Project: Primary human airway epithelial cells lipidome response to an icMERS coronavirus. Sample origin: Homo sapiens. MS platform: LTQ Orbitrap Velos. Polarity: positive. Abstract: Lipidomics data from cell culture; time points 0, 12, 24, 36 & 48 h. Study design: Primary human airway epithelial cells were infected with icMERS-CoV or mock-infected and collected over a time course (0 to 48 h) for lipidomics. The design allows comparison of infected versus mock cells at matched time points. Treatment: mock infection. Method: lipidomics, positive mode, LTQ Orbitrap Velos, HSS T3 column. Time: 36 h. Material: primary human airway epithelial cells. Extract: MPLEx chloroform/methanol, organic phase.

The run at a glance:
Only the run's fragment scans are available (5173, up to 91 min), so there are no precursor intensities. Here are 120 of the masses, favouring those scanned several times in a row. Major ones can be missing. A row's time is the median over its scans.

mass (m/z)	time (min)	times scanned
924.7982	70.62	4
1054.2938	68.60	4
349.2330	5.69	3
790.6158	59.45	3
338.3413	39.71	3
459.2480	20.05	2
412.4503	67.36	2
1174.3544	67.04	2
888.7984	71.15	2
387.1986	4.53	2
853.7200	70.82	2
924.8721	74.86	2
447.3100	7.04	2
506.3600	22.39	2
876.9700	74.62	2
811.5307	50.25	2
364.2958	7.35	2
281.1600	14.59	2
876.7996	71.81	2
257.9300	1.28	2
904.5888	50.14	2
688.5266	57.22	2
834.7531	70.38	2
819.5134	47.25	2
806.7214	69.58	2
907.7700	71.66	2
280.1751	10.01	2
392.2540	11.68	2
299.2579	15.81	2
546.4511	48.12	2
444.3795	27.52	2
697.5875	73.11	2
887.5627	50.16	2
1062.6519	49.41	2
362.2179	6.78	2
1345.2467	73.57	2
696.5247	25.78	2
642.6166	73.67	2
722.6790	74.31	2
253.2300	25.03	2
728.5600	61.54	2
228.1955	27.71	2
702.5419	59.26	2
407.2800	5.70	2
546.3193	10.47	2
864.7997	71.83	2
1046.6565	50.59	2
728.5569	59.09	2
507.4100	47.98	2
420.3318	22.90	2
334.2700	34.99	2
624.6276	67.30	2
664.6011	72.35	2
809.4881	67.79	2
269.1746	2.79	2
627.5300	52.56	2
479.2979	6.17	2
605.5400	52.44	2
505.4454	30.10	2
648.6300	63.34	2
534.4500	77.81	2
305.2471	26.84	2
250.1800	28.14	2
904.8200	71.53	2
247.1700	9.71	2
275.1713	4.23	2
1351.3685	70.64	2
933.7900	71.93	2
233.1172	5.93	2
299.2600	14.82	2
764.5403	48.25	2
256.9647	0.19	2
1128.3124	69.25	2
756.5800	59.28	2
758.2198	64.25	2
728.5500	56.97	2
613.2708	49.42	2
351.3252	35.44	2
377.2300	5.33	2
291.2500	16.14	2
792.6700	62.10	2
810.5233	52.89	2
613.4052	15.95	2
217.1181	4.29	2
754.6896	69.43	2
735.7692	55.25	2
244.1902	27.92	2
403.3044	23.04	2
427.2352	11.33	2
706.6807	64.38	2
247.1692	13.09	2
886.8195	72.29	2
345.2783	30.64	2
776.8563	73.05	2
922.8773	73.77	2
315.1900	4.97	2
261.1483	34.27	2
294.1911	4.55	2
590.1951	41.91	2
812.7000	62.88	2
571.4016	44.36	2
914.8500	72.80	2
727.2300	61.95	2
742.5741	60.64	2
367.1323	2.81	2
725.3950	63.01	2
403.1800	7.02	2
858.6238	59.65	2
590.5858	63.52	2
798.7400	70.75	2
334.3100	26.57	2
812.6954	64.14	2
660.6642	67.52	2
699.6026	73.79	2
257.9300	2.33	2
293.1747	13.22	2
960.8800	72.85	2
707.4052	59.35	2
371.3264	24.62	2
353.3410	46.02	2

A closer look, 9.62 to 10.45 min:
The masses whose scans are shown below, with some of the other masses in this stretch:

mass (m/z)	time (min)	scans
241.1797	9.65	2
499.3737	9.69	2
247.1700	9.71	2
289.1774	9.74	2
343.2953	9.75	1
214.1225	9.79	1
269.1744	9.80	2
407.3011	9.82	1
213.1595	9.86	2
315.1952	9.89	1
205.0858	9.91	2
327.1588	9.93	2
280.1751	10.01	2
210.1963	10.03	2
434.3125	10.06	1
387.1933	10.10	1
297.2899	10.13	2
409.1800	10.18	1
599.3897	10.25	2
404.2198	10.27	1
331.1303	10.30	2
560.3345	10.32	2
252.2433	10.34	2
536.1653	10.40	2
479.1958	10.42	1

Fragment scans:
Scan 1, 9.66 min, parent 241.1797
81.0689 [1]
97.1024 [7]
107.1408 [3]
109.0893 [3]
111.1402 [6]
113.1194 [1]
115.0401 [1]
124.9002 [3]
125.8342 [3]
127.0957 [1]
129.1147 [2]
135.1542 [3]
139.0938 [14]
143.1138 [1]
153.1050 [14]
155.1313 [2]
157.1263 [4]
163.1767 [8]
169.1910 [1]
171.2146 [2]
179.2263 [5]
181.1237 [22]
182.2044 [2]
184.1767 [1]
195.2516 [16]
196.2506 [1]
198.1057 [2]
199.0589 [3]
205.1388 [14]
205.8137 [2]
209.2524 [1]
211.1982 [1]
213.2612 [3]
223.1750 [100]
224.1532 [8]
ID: The ion is C14H25O3+. A better scan would help confirm this. Some main peaks are unassigned, so the spectrum may be mixed.

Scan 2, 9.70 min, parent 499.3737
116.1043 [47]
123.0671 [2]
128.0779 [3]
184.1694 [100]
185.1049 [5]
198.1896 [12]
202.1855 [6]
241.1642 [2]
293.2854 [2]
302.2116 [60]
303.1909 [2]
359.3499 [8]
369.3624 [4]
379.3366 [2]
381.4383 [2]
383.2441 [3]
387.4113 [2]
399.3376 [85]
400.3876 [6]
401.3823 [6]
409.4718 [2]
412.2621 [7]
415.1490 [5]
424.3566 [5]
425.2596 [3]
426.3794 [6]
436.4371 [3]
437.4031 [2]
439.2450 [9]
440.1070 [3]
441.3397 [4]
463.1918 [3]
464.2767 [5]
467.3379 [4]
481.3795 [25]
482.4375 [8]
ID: Tentative composition C27H51N2O6+.
Peak assignments:
- 184.1694 C11H22NO+
- 359.3499 C22H47O3+
- 399.3376 C26H43N2O+

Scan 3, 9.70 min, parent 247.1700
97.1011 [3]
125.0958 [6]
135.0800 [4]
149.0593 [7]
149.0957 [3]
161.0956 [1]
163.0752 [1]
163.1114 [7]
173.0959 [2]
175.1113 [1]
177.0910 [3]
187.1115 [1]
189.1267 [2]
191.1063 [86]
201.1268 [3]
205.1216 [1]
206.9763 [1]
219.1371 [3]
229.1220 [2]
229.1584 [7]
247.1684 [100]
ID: Likely formula C16H22O2 ([M+H]+, ion C16H23O2+).
Peak assignments:
- 125.0958 C8H13O+
- 135.0800 C9H11O+
- 149.0593 C9H9O2+ (C7H14 lost)
- 163.1114 C11H15O+ (C5H8O lost)
- 177.0910 C11H13O2+ (C5H10 lost)
- 191.1063 C12H15O2+ (C4H8 lost)
- 229.1584 C16H21O+ (H2O lost)
- 247.1684 C16H23O2+ precursor

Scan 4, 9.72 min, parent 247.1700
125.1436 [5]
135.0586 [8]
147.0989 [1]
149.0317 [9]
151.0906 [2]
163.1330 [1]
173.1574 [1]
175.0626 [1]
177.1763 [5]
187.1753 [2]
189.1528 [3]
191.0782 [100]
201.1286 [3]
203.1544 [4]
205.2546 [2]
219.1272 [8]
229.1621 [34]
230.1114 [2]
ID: The ion is C16H23O2+. A better scan would help confirm this. Some main peaks are unassigned, so the spectrum may be mixed.

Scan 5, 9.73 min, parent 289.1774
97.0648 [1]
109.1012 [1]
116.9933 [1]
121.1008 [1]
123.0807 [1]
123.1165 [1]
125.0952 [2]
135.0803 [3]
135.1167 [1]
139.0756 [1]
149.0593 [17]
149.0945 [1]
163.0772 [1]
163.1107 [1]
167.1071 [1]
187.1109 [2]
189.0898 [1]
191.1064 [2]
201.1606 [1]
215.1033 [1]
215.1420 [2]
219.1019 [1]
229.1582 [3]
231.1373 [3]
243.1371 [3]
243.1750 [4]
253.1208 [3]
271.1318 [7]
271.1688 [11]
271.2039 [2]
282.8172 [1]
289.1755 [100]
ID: Small ions: 167.1071 C10H15O2+, 139.0756 C8H11O2+, 135.1167 C10H15+, 135.0803 C9H11O+, 123.1165 C9H15+, 123.0807 C8H11O+, 121.1008 C9H13+, 109.1012 C8H13+, 97.0648 C6H9O+. No formula scored well. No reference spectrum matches.

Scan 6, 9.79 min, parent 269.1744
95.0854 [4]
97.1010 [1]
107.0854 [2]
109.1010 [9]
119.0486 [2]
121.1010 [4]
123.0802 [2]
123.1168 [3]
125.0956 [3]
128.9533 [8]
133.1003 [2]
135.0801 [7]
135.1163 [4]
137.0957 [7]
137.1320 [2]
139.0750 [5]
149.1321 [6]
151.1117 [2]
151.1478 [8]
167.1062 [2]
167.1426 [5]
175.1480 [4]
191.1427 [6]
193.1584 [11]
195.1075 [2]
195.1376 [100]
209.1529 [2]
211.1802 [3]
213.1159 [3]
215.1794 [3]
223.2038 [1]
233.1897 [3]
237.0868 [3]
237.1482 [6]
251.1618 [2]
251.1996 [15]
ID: Likely formula C15H24O4 ([M+H]+, ion C15H25O4+).
Peak assignments:
- 95.0854 C7H11+
- 109.1010 C8H13+
- 135.0801 C9H11O+
- 135.1163 C10H15+
- 137.0957 C9H13O+
- 139.0750 C8H11O2+
- 149.1321 C11H17+
- 151.1478 C11H19+
- 167.1426 C11H19O+
- 175.1480 C13H19+ (C2H6O4 lost)
- 191.1427 C13H19O+ (C2H6O3 lost)
- 193.1584 C13H21O+ (C2H4O3 lost)
- 195.1376 C12H19O2+ (C3H6O2 lost)
- 237.1482 C14H21O3+ (CH4O lost)

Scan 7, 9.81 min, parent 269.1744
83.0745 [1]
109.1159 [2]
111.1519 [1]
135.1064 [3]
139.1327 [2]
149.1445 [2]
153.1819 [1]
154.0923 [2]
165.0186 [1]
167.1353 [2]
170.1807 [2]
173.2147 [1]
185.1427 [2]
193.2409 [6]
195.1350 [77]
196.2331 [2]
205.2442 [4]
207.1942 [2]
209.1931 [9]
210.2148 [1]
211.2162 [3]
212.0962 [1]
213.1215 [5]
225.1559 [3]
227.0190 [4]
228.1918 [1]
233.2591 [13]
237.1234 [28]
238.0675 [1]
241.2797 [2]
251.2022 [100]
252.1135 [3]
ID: The ion is C15H25O4+. A better scan would help confirm this. Some main peaks are unassigned, so the spectrum may be mixed.

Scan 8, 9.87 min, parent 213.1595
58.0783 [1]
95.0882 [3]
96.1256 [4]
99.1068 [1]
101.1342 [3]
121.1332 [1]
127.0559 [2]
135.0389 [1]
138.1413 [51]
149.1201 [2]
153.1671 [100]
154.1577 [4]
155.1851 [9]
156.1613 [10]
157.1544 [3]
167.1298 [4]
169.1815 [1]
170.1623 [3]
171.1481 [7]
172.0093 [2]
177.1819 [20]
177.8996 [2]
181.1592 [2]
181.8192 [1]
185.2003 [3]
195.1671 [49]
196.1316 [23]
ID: Tentative composition C11H21N2O2+. Some main peaks are unassigned, so the spectrum may be mixed.

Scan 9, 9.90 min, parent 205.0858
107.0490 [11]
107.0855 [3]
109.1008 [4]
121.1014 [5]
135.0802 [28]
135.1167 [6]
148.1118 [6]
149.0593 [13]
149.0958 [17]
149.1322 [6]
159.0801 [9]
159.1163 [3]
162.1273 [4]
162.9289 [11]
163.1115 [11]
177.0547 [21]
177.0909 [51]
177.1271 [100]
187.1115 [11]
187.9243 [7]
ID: Tentative composition C12H13O3+.
Peak assignments:
- 107.0490 C7H7O+ (C5H6O2 lost)
- 121.1014 C9H13+ (C3O3 lost)
- 135.0802 C9H11O+ (C3H2O2 lost)
- 149.0593 C9H9O2+ (C3H4O lost)
- 149.0958 C10H13O+ (C2O2 lost)
- 159.0801 C11H11O+ (CH2O2 lost)
- 177.0547 C10H9O3+ (C2H4 lost)
- 177.0909 C11H13O2+ (CO lost)

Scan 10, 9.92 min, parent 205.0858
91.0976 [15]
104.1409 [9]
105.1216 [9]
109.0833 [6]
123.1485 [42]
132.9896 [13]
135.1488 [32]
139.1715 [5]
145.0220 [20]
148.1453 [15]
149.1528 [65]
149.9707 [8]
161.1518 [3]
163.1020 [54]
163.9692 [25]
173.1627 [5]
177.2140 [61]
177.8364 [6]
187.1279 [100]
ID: Tentative composition C12H13O3+. A better scan would help confirm this. Some main peaks are unassigned, so the spectrum may be mixed.

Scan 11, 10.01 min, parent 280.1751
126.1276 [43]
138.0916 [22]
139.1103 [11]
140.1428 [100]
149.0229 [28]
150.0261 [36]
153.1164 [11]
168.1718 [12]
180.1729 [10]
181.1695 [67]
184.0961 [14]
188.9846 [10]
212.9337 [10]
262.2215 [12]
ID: Small ions: 140.1428 C9H18N+, 138.0916 C8H12NO+, 126.1276 C8H16N+. No formula scored well. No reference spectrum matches.

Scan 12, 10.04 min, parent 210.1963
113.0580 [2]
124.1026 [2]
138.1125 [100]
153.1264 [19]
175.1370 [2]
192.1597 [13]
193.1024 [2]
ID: The ion is C12H24N3+. A better scan would help confirm this. Some main peaks are unassigned, so the spectrum may be mixed.

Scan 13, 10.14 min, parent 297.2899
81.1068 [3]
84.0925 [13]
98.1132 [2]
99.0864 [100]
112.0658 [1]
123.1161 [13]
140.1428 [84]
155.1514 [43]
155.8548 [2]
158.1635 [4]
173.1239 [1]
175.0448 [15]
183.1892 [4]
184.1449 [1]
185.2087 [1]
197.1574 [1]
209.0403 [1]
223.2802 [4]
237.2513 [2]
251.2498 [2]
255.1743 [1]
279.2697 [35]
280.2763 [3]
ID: Small ions: 140.1428 C9H18N+, 123.1161 C9H15+. No formula scored well. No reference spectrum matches.

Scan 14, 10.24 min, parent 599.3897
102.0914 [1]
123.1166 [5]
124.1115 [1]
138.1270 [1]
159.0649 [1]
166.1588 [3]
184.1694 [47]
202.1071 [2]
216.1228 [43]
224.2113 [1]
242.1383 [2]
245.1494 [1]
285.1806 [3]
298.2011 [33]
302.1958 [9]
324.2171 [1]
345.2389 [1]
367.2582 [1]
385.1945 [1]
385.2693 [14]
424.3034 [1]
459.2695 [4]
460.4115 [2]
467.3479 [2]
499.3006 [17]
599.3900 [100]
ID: Small ions: 166.1588 C11H20N+, 123.1166 C9H15+. Ranked ion formulas (unconfirmed): C31H55N2O9+, score 0.25. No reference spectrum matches.

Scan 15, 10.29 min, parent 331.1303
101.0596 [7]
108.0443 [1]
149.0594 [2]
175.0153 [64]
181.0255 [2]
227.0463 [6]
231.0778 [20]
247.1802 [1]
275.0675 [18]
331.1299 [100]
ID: Tentative composition C15H24O6P+.
Peak assignments:
- 101.0596 C5H9O2+
- 175.0153 C6H8O4P+
- 227.0463 C10H12O4P+
- 231.0778 C10H16O4P+
- 275.0675 C11H16O6P+ (C4H8 lost)
- 331.1299 C15H24O6P+ precursor
Candidates for C15H23O6P [M+H]+, with the chance of each:
- 15% CCCCOP(=O)(OCC1(CO)COC1)Oc1ccccc1 (in silico)
- 85% none of these

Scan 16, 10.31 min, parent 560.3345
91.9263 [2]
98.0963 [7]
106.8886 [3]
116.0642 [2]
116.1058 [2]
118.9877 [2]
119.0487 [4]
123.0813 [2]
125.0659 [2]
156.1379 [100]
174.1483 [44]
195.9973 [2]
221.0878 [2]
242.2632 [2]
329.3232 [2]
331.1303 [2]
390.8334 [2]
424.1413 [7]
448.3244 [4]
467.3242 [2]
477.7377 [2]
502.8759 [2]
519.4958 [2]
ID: Small ions: 98.0963 C6H12N+. Ranked ion formulas (unconfirmed): C28H51NO8P+, score 0.49. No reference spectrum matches.

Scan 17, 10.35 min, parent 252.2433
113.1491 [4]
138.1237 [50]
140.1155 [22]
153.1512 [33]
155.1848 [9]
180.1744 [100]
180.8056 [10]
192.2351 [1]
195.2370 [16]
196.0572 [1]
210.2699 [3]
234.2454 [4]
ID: Likely formula C15H29N3 ([M+H]+, ion C15H30N3+). A better scan would help confirm this.
Peak assignments:
- 180.1744 C12H22N+ (C3H8N2 lost)

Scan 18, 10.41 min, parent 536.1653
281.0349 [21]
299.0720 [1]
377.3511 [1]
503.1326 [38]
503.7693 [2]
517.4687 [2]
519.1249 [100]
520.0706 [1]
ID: Reads as siloxane background ion. A better scan would help confirm this.

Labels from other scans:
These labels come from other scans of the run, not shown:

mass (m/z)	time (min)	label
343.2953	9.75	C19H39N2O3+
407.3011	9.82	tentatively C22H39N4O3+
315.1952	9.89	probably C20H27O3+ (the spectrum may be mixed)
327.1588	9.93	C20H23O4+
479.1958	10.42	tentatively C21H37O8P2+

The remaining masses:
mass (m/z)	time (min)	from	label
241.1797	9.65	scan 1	probably C14H25O3+ (the spectrum may be mixed)
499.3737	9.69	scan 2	tentatively C27H51N2O6+
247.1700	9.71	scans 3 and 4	probably C16H22O2 [M+H]+
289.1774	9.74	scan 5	unknown
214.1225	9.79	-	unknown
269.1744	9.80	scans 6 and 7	probably C15H24O4 [M+H]+
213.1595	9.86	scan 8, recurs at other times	tentatively C11H21N2O2+ (the spectrum may be mixed) (perhaps background, or a peak's tail)
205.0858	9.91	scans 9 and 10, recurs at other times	tentatively C12H13O3+ (perhaps background, or a peak's tail)
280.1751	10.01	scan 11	unknown
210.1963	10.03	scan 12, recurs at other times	probably C12H24N3+ (the spectrum may be mixed) (perhaps background, or a peak's tail)
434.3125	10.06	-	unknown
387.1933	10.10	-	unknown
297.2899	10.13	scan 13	unknown
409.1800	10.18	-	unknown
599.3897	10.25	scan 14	unknown
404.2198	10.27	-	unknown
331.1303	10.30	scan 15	tentatively C15H24O6P+
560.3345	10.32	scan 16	unknown
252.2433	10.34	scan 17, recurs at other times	probably C15H29N3 [M+H]+ (perhaps background, or a peak's tail)
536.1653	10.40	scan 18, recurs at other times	probably a siloxane background ion (perhaps background, or a peak's tail)